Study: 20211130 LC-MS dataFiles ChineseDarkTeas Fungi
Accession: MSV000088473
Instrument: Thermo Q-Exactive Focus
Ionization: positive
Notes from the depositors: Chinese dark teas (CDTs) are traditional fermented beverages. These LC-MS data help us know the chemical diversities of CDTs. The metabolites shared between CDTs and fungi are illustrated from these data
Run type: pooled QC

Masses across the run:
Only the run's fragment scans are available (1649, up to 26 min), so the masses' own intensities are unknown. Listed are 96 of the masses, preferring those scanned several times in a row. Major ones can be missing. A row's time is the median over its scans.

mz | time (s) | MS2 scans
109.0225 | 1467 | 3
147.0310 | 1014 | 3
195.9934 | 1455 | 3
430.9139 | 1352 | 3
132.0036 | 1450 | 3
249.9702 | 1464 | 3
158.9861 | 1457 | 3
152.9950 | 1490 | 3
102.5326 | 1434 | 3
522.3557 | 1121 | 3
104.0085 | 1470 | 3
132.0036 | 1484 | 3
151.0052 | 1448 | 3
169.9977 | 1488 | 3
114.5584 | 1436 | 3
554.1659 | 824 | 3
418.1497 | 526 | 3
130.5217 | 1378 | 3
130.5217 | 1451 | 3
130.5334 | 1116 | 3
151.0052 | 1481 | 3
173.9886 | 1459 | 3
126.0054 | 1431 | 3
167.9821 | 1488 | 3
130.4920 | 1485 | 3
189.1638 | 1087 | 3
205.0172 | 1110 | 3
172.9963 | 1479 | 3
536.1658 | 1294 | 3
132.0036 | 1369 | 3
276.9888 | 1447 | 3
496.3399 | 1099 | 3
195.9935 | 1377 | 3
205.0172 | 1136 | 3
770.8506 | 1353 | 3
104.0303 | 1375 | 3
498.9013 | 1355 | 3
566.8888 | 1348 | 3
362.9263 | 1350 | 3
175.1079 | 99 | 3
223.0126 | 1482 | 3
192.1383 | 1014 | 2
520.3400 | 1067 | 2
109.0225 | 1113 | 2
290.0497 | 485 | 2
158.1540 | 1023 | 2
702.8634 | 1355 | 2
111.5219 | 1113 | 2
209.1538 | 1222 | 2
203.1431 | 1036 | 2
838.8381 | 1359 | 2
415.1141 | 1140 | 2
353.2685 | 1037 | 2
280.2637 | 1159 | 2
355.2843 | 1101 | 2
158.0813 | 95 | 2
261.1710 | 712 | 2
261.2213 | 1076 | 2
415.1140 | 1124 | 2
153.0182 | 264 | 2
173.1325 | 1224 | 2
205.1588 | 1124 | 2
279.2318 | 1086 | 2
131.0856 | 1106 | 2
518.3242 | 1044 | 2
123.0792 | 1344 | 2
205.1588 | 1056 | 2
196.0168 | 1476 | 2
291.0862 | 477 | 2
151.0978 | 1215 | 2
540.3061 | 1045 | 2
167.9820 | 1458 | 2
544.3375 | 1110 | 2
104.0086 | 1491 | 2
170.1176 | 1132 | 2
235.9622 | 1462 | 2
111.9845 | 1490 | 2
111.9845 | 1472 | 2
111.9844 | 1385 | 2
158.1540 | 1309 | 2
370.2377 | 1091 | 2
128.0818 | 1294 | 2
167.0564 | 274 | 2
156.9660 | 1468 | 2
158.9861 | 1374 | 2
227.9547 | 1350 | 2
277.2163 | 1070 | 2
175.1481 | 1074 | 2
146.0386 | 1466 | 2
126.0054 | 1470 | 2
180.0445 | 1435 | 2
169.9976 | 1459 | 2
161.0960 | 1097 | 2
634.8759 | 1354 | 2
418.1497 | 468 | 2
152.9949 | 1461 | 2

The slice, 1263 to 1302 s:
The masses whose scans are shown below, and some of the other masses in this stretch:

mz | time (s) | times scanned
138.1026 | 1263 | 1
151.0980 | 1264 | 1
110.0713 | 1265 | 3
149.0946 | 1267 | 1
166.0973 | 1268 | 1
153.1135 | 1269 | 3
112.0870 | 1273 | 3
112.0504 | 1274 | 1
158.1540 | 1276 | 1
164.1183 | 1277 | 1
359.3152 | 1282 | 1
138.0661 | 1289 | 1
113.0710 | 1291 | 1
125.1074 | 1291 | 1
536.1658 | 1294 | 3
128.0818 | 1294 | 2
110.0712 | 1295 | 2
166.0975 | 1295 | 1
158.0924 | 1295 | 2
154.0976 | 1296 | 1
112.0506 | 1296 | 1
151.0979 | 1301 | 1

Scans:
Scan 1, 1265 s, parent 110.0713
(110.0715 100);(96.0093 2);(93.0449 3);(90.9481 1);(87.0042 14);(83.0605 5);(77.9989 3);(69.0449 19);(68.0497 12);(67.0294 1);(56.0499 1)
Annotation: Ion formula C5H8N3+; adduct and structure open.

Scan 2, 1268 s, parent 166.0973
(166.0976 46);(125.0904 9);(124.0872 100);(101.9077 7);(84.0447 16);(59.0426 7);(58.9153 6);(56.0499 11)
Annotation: Ion C8H12N3O+, likely [M+H]+ of C8H11N3O; structure open.
Chance of each structure for C8H11N3O [M+H]+: N-(4,6-dimethylpyrimidin-2-yl)acetamide, CC(=O)Nc1nc(C)cc(C)n1, p=5%; N-(2,5-dimethylpyrimidin-4-yl)acetamide, CC(=O)Nc1nc(C)ncc1C (in silico), p=5%; something else, p=90%

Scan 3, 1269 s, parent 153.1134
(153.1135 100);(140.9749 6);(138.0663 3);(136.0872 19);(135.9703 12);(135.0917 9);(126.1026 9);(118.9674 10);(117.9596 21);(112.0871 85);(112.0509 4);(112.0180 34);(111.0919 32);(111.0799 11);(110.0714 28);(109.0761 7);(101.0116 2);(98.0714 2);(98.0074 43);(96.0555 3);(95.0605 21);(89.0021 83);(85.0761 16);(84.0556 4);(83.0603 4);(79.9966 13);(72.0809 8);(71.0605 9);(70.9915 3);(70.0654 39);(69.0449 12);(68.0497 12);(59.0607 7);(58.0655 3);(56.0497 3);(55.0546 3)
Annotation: Ion formula C7H13N4+; adduct and structure open.

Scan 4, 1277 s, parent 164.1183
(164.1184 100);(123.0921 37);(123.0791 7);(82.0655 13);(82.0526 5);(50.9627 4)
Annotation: Ion formula C9H14N3+; adduct and structure open.

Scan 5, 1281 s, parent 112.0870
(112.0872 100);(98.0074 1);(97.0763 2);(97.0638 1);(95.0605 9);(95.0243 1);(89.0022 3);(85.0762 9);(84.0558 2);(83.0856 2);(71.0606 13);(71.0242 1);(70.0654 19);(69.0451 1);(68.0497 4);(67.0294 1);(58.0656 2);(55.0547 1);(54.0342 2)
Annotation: Ion formula C5H10N3+; adduct and structure open.

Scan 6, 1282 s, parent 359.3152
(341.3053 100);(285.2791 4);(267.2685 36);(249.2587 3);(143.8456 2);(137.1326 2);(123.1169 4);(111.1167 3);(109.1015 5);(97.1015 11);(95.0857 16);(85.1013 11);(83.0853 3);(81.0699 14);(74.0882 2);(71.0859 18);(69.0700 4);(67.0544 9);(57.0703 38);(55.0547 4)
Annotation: [M+H]+ of C21H42O4. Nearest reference: MG 18:0; the fit is partial.

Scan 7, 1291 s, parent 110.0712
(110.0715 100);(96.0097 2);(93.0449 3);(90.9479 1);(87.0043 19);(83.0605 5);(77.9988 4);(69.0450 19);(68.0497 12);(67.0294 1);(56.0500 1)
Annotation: Ion formula C5H8N3+; adduct and structure open.

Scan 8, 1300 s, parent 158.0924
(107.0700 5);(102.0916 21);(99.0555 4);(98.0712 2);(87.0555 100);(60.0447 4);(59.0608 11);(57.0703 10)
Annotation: Ion formula C6H12N3O2+; adduct and structure open.

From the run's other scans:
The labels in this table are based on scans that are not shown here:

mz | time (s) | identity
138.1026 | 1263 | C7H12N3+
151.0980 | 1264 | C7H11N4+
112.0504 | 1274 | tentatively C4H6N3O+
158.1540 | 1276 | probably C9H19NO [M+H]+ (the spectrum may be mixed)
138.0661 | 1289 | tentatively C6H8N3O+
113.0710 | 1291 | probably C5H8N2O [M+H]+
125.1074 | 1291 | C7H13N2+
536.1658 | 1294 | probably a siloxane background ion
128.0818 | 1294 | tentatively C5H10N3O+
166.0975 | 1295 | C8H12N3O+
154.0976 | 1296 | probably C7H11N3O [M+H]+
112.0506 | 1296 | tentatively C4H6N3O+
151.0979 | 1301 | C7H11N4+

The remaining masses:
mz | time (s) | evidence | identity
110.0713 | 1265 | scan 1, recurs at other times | C5H8N3+ (perhaps background, or a peak's tail)
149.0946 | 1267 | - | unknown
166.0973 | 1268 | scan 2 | probably C8H11N3O [M+H]+
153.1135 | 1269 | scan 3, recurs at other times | C7H13N4+ (perhaps background, or a peak's tail)
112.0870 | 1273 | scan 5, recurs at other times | C5H10N3+ (perhaps background, or a peak's tail)
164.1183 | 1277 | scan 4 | C9H14N3+
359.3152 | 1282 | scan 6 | tentatively MG 18:0 or an isomer, C21H42O4 [M+H]+
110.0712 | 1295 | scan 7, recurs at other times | C5H8N3+ (perhaps background, or a peak's tail)
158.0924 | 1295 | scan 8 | C6H12N3O2+